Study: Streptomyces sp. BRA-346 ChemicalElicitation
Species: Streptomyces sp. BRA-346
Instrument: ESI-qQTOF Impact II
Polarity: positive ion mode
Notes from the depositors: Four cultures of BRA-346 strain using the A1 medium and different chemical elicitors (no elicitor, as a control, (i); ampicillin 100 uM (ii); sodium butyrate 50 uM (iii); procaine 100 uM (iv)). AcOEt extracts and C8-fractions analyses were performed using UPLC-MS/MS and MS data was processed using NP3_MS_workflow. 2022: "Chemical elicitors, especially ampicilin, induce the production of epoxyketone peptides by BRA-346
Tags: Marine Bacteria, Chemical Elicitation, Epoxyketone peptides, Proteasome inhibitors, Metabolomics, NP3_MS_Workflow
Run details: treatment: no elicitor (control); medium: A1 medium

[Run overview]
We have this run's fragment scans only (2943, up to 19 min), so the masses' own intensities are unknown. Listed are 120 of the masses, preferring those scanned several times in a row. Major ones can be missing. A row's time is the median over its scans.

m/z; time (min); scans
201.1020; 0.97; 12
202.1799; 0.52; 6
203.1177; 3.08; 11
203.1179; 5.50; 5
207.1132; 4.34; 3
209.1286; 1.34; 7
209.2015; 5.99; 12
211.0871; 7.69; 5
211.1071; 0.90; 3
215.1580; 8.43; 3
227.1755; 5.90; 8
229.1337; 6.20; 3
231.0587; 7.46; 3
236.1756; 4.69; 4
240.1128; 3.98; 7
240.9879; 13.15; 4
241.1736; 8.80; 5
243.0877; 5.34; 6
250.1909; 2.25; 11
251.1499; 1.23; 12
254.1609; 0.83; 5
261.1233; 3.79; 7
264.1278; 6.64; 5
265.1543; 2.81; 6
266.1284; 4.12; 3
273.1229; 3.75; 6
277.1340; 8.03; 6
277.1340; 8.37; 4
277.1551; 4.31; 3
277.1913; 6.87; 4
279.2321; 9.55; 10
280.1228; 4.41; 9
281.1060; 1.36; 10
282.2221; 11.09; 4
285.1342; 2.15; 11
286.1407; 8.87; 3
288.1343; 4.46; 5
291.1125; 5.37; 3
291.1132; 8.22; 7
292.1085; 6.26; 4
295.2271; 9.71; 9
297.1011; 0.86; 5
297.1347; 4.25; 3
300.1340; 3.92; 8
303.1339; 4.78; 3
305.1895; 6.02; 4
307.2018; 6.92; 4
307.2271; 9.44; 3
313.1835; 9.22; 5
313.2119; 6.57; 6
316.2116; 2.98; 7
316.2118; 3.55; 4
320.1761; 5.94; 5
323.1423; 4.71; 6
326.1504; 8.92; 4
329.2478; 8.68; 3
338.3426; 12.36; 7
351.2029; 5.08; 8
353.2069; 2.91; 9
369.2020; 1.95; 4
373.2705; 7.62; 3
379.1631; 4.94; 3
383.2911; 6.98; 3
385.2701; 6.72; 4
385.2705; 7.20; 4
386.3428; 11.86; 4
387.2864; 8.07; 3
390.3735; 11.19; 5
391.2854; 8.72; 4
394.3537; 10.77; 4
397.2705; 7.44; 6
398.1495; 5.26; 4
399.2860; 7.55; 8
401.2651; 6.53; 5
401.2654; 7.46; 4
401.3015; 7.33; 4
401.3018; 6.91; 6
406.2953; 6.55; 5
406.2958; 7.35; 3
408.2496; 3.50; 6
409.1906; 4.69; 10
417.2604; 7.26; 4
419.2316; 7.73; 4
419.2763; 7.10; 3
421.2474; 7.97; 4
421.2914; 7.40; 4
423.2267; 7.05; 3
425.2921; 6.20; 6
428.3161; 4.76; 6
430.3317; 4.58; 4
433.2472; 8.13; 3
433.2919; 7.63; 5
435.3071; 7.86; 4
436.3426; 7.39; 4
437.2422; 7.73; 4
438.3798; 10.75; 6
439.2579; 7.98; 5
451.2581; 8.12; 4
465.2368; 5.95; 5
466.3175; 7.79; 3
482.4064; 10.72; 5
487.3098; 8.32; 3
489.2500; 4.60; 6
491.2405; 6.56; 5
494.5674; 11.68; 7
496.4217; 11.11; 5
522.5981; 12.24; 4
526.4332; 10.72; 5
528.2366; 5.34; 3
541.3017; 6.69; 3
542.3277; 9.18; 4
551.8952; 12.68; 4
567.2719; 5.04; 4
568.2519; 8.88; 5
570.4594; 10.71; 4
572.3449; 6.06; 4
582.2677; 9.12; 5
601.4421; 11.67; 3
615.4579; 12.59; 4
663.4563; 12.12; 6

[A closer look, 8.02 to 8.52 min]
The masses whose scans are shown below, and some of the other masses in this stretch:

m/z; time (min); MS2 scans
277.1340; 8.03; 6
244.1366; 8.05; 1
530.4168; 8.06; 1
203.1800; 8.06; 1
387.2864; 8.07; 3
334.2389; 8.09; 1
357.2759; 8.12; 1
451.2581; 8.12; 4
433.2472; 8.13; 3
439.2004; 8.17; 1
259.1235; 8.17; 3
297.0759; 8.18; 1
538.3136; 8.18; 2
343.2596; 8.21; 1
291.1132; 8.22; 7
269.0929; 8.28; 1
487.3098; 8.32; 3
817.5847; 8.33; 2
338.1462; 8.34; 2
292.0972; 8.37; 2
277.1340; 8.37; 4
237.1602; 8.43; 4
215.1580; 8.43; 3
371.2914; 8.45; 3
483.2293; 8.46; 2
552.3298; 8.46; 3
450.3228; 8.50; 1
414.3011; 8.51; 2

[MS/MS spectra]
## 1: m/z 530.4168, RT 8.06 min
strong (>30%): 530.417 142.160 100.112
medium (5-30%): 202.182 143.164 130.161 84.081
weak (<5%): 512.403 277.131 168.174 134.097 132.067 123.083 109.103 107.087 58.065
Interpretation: Fragments with one fitting formula: 142.160 C9H20N+, 100.112 C6H14N+, 84.081 C5H10N+. Ranked ion formulas (unconfirmed): C28H56N3O6+ 0.23. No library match.

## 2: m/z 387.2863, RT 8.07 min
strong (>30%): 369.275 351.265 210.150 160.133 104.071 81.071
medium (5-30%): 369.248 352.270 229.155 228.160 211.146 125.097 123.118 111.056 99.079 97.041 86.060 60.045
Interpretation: Tentative composition C20H39N2O5+. Another ion of the same compound would help confirm this. (p = 0.84).
Peaks: m/z 60.045 C2H6NO+ | m/z 81.071 C6H9+ | m/z 86.060 C4H8NO+ | m/z 97.041 C4H5N2O+ | m/z 104.071 C4H10NO2+ | m/z 111.056 C5H7N2O+ | m/z 123.118 C9H15+ | m/z 125.097 C8H13O+ | m/z 210.150 C12H20NO2+ loss of C8H19NO3 | m/z 211.146 C11H19N2O2+ loss of C9H20O3 | m/z 228.160 C12H22NO3+ loss of C8H17NO2 | m/z 229.155 C11H21N2O3+ loss of C9H18O2 | m/z 351.265 C20H35N2O3+ loss of 2 H2O | m/z 369.275 C20H37N2O4+ loss of H2O

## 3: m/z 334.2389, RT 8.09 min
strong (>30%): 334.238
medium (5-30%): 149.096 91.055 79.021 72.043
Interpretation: Tentative composition C20H32NO3+.

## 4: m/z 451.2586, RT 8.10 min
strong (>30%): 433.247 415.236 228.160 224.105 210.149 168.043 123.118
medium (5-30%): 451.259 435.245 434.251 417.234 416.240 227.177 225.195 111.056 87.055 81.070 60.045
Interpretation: Fragments with one fitting formula: 123.118 C9H15+, 111.056 C5H7N2O+, 87.055 C3H7N2O+, 81.070 C6H9+, 60.045 C2H6NO+. No confident formula. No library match.

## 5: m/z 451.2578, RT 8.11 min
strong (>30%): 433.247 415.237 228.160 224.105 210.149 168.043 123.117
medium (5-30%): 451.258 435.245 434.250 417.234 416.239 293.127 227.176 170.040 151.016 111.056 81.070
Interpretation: Mass differences fit 2 H2O to 415.237. Fragments with one fitting formula: 123.117 C9H15+, 111.056 C5H7N2O+, 81.070 C6H9+. No confident formula. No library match.

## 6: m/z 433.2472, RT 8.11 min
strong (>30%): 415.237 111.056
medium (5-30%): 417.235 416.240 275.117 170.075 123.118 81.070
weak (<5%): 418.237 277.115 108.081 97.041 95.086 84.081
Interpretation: Mass differences fit H2O to 415.237. Fragments with one fitting formula: 123.118 C9H15+, 111.056 C5H7N2O+, 81.070 C6H9+. No confident formula. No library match.

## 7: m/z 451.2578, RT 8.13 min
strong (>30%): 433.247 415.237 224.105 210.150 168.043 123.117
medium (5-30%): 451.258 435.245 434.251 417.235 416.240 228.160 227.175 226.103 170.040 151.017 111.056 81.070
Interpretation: Mass differences fit H2O to 433.247, 2 H2O to 415.237. Fragments with one fitting formula: 123.117 C9H15+, 111.056 C5H7N2O+, 81.070 C6H9+. No confident formula. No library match.

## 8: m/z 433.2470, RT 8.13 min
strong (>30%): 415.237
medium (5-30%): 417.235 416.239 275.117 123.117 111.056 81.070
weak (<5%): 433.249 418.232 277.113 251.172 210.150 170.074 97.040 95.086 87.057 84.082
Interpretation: Mass differences fit H2O to 415.237. Fragments with one fitting formula: 123.117 C9H15+, 111.056 C5H7N2O+, 81.070 C6H9+. Ranked ion formulas (unconfirmed): C25H34N2NaO3+ 0.11. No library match.

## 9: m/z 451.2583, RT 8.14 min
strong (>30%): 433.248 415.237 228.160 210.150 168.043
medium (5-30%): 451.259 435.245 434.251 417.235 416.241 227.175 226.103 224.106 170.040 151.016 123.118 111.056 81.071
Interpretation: Mass differences fit H2O to 433.248, 2 H2O to 415.237. Fragments with one fitting formula: 123.118 C9H15+, 111.056 C5H7N2O+, 81.071 C6H9+. No confident formula. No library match.

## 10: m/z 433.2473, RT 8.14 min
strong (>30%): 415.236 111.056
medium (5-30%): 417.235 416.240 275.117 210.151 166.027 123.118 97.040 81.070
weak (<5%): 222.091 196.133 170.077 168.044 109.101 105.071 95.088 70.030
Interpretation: Mass differences fit H2O to 415.236. Fragments with one fitting formula: 123.118 C9H15+, 111.056 C5H7N2O+, 97.040 C4H5N2O+, 81.070 C6H9+. Ranked ion formulas (unconfirmed): C22H38KN2O4+ 0.38. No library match.

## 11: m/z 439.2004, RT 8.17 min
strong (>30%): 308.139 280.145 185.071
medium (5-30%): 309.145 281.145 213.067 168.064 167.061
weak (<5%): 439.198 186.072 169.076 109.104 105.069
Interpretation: C23H27N4O5+; most likely C23H26N4O5 as [M+H]+. No structure assigned. (p = 0.90). Likely class: Carboxylic acids and derivatives.
Peaks: m/z 167.061 C11H7N2+ | m/z 185.071 C11H9N2O+ | m/z 213.067 C12H9N2O2+ | m/z 280.145 C17H18N3O+ loss of C6H9NO4 | m/z 308.139 C18H18N3O2+ loss of C5H9NO3 | m/z 439.198 precursor

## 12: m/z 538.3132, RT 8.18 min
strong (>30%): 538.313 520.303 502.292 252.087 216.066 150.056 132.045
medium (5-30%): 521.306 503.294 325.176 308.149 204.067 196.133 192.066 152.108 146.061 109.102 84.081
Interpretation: Mass differences fit H2O to 520.303, 2 H2O to 502.292. Ranked ion formulas (unconfirmed): C27H44N3O8+ 0.56. The first would be C27H43N3O8 as [M+H]+. Assuming C27H44N3O8+: assigned ions: 520.303 C27H42N3O7+, 502.292 C27H40N3O6+, 325.176 C16H25N2O5+, 308.149 C16H22NO5+, 252.087 C12H14NO5+, 216.066 C12H10NO3+, 204.067 C11H10NO3+, 196.133 C11H18NO2+, 192.066 C10H10NO3+, 152.108 C9H14NO+, 150.056 C8H8NO2+, 146.061 C9H8NO+, 132.045 C8H6NO+, 109.102 C8H13+, 84.081 C5H10N+. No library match.

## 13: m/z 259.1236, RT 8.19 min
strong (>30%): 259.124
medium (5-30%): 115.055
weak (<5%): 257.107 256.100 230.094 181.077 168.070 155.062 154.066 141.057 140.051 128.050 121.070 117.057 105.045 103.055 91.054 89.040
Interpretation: C18H15N2+; most likely C18H14N2 as [M+H]+. No structure assigned. (p = 0.86).
Peaks: m/z 91.054 C7H7+ loss of C11H8N2 | m/z 103.055 C8H7+ loss of C10H8N2 | m/z 105.045 C6H5N2+ loss of C12H10 | m/z 115.055 C9H7+ loss of C9H8N2 | m/z 128.050 C9H6N+ loss of C9H9N | m/z 140.051 C10H6N+ loss of C8H9N | m/z 154.066 C11H8N+ loss of C7H7N | m/z 155.062 C10H7N2+ loss of C8H8 | m/z 181.077 C12H9N2+ loss of C6H6 | m/z 259.124 precursor

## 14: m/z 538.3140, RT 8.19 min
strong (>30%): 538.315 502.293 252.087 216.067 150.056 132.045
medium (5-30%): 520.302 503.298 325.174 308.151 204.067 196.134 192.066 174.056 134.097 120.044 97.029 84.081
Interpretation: Mass differences fit 2 H2O to 502.293. Fragments with one fitting formula: 134.097 C9H12N+, 84.081 C5H10N+. Ranked ion formulas (unconfirmed): C27H44N3O8+ 0.46. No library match.

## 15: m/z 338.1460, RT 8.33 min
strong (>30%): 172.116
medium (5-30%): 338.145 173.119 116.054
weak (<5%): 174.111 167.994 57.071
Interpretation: Ranked ion formulas (unconfirmed): C14H28NO4S2+ 0.21. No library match.

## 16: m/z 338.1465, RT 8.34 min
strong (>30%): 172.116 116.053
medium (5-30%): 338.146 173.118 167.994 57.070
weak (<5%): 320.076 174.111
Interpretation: Fragments with one fitting formula: 57.070 C4H9+. Ranked ion formulas (unconfirmed): C14H28NO4S2+ 0.15. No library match.

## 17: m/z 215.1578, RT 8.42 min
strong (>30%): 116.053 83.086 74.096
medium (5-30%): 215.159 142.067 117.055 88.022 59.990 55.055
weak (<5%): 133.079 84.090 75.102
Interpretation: [M+H]+ of C11H22N2S, probably 3-cyclohexyl-1,1-diethylthiourea, CCN(CC)C(=S)NC1CCCCC1. (p = 0.76). Likely class: Thioureas.
Peaks: m/z 55.055 C4H7+ loss of C7H16N2S | m/z 59.990 CH2NS+ loss of C10H21N | m/z 74.096 C4H12N+ (piece *N(CC)CC) | m/z 83.086 C6H11+ (piece *C1CCCCC1) | m/z 88.022 C3H6NS+ loss of C8H17N | m/z 116.053 C5H10NS+ (piece *C(=S)N(CC)CC) | m/z 215.159 precursor
Candidates for C11H22N2S [M+H]+, with the chance of each: 3-cyclohexyl-1,1-diethylthiourea, CCN(CC)C(=S)NC1CCCCC1, p=0.76 | something else, p=0.24

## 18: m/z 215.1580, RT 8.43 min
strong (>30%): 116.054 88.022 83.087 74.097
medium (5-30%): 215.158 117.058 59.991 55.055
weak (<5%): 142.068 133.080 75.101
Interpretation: [M+H]+ of C11H22N2S, probably 3-cyclohexyl-1,1-diethylthiourea, CCN(CC)C(=S)NC1CCCCC1. (p = 0.76).
Peaks: m/z 55.055 C4H7+ loss of C7H16N2S | m/z 59.991 CH2NS+ loss of C10H21N | m/z 74.097 C4H12N+ (piece *N(CC)CC) | m/z 83.087 C6H11+ (piece *C1CCCCC1) | m/z 88.022 C3H6NS+ loss of C8H17N | m/z 116.054 C5H10NS+ (piece *C(=S)N(CC)CC) | m/z 215.158 precursor
Candidates for C11H22N2S [M+H]+, with the chance of each: 3-cyclohexyl-1,1-diethylthiourea, CCN(CC)C(=S)NC1CCCCC1, p=0.76 | something else, p=0.24

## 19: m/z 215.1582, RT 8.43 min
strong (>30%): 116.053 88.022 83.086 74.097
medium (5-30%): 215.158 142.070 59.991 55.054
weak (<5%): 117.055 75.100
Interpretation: [M+H]+ of C11H22N2S, probably 3-cyclohexyl-1,1-diethylthiourea, CCN(CC)C(=S)NC1CCCCC1. (p = 0.76). Likely class: Thioureas.
Peaks: m/z 55.054 C4H7+ loss of C7H16N2S | m/z 59.991 CH2NS+ loss of C10H21N | m/z 74.097 C4H12N+ (piece *N(CC)CC) | m/z 83.086 C6H11+ (piece *C1CCCCC1) | m/z 88.022 C3H6NS+ loss of C8H17N | m/z 116.053 C5H10NS+ (piece *C(=S)N(CC)CC) | m/z 142.070 C7H12NS+ (piece *C(=S)NC1CCCCC1) | m/z 215.158 precursor
Candidates for C11H22N2S [M+H]+, with the chance of each: 3-cyclohexyl-1,1-diethylthiourea, CCN(CC)C(=S)NC1CCCCC1, p=0.76 | something else, p=0.24

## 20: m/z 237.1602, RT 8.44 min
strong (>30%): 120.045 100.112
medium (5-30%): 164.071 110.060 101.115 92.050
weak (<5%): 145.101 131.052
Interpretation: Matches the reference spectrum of Procaine. Formula C13H20N2O2, ion [M+H]+, structure CCN(CC)CCOC(=O)c1ccc(N)cc1.
Peaks: m/z 92.050 C6H6N+ loss of C7H15NO2 | m/z 100.112 C6H14N+ loss of C7H7NO2 | m/z 120.045 C7H6NO+ (piece *C(=O)c1ccc(N)cc1) | m/z 164.071 C9H10NO2+ (piece *CCOC(=O)c1ccc(N)cc1)

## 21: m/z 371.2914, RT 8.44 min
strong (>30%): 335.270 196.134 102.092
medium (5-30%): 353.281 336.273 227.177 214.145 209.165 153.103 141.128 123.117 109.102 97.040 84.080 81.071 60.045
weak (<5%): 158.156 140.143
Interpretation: C20H39N2O4+; most likely C20H38N2O4 as [M+H]+. No structure assigned. (p = 0.89). Likely class: Carboxylic acids and derivatives.
Peaks: m/z 60.045 C2H6NO+ | m/z 84.080 C5H10N+ | m/z 97.040 C4H5N2O+ | m/z 102.092 C5H12NO+ | m/z 109.102 C8H13+ | m/z 123.117 C9H15+ | m/z 141.128 C9H17O+ | m/z 153.103 C8H13N2O+ | m/z 196.134 C11H18NO2+ loss of C9H21NO2 | m/z 209.165 C12H21N2O+ loss of C8H18O3 | m/z 214.145 C11H20NO3+ loss of C9H19NO | m/z 227.177 C12H23N2O2+ loss of C8H16O2 | m/z 335.270 C20H35N2O2+ loss of 2 H2O | m/z 353.281 C20H37N2O3+ loss of H2O

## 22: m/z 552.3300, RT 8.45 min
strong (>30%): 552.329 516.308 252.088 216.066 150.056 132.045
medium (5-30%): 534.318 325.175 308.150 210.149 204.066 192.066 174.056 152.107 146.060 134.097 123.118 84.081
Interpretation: Tentative composition C31H47NNaO6+. Another ion of the same compound would help confirm this. (p = 0.67).
Peaks: m/z 84.081 C5H10N+ | m/z 123.118 C9H15+ | m/z 132.045 C8H6NO+ | m/z 134.097 C9H12N+ | m/z 146.060 C9H8NO+ | m/z 150.056 C8H8NO2+ | m/z 152.107 C9H14NO+ | m/z 174.056 C10H8NO2+ | m/z 192.066 C10H10NO3+ | m/z 204.066 C11H10NO3+ | m/z 210.149 C12H20NO2+ | m/z 216.066 C12H10NO3+ | m/z 252.088 C12H14NO5+ | m/z 552.329 precursor

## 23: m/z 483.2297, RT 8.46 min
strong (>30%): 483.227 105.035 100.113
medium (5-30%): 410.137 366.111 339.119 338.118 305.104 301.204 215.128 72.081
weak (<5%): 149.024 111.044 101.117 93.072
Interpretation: Fragments with one fitting formula: 100.113 C6H14N+, 72.081 C4H10N+. No confident formula. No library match.

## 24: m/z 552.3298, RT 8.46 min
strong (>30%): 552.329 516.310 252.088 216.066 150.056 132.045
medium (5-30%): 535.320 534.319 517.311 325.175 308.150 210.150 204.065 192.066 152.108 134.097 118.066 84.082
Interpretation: Tentative composition C31H47NNaO6+. Another ion of the same compound would help confirm this. (p = 0.62).
Peaks: m/z 84.082 C5H10N+ | m/z 118.066 C8H8N+ | m/z 132.045 C8H6NO+ | m/z 134.097 C9H12N+ | m/z 150.056 C8H8NO2+ | m/z 152.108 C9H14NO+ | m/z 192.066 C10H10NO3+ | m/z 204.065 C9H11NNaO3+ | m/z 210.150 C12H20NO2+ | m/z 216.066 C12H10NO3+ | m/z 252.088 C12H14NO5+ | m/z 534.319 C31H45NNaO5+ loss of H2O | m/z 552.329 precursor

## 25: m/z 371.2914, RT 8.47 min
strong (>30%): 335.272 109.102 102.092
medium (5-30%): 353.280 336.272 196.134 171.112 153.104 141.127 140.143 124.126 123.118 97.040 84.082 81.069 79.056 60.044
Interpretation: C20H39N2O4+; most likely C20H38N2O4 as [M+H]+. No structure assigned. (p = 0.88). Likely class: Carboxylic acids and derivatives.
Peaks: m/z 60.044 C2H6NO+ | m/z 81.069 C6H9+ | m/z 84.082 C5H10N+ | m/z 97.040 C4H5N2O+ | m/z 102.092 C5H12NO+ | m/z 109.102 C8H13+ | m/z 123.118 C9H15+ | m/z 140.143 C9H18N+ | m/z 153.104 C8H13N2O+ | m/z 196.134 C11H18NO2+ loss of C9H21NO2 | m/z 335.272 C20H35N2O2+ loss of 2 H2O | m/z 353.280 C20H37N2O3+ loss of H2O

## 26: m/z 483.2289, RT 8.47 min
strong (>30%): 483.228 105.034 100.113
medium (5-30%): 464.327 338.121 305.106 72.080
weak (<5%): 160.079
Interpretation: Fragments with one fitting formula: 100.113 C6H14N+, 72.080 C4H10N+. Ranked ion formulas (unconfirmed): C30H31N2O4+ 0.50. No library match.

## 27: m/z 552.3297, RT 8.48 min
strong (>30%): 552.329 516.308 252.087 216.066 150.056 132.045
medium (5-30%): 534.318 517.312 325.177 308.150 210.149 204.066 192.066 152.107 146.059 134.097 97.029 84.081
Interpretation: Tentative composition C31H47NNaO6+. Another ion of the same compound would help confirm this. (p = 0.51).
Peaks: m/z 84.081 C5H10N+ | m/z 97.029 C5H5O2+ | m/z 132.045 C8H6NO+ | m/z 134.097 C9H12N+ | m/z 146.059 C7H9NNaO+ | m/z 150.056 C8H8NO2+ | m/z 152.107 C9H14NO+ | m/z 192.066 C10H10NO3+ | m/z 204.066 C11H10NO3+ | m/z 210.149 C12H20NO2+ | m/z 216.066 C12H10NO3+ | m/z 252.087 C12H14NO5+ | m/z 534.318 C31H45NNaO5+ loss of H2O | m/z 552.329 precursor

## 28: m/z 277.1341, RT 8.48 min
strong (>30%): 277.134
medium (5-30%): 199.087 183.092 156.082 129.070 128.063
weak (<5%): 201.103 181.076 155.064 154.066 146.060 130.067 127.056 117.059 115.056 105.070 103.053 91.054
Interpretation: Ion formula C18H17N2O+; adduct and structure open. (p = 0.99).
Peaks: m/z 91.054 C7H7+ loss of C11H10N2O | m/z 105.070 C8H9+ loss of C10H8N2O | m/z 128.063 C10H8+• | m/z 129.070 C10H9+ loss of C8H8N2O | m/z 146.060 C9H8NO+ loss of C9H9N | m/z 154.066 C11H8N+ loss of C7H9NO | m/z 156.082 C11H10N+ loss of C7H7NO | m/z 183.092 C12H11N2+ loss of C6H6O | m/z 199.087 C12H11N2O+ loss of C6H6 | m/z 201.103 C12H13N2O+ loss of C6H4 | m/z 277.134 precursor

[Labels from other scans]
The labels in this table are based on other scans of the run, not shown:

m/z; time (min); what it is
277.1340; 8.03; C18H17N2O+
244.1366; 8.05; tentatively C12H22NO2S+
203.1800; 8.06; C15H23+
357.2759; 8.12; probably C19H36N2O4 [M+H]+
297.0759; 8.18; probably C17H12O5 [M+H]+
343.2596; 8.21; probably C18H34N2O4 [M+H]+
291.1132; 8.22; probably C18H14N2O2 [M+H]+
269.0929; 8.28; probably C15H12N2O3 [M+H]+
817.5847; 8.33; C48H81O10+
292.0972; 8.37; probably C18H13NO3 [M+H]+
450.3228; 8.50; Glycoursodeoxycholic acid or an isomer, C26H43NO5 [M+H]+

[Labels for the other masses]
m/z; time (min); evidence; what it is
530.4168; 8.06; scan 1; unlabelled
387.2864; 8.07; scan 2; tentatively C20H39N2O5+
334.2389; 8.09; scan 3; tentatively C20H32NO3+
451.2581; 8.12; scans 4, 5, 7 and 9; unlabelled
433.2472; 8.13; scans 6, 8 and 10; unlabelled
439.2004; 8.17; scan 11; probably C23H26N4O5 [M+H]+
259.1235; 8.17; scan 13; probably C18H14N2 [M+H]+
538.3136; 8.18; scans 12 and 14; unlabelled
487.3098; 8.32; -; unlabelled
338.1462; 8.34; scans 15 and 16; unlabelled
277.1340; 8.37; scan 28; C18H17N2O+
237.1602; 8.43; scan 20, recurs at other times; putatively Procaine, C13H20N2O2 [M+H]+ (perhaps background, or a peak's tail)
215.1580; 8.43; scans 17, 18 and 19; likely 3-cyclohexyl-1,1-diethylthiourea, C11H22N2S [M+H]+, usually a lab contaminant
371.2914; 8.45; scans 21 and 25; probably C20H38N2O4 [M+H]+
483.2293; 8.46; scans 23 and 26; unlabelled
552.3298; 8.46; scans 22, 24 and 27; tentatively C31H47NNaO6+
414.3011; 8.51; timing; probably [M+H-2H2O]+ of the molecule that gives 450.3228 (Glycoursodeoxycholic acid or an isomer)

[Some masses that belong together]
- At 8.50 min, 2 masses probably come from one molecule, Glycoursodeoxycholic acid or an isomer (C26H43NO5): 450.3228 [M+H]+ and 414.3011 [M+H-2H2O]+.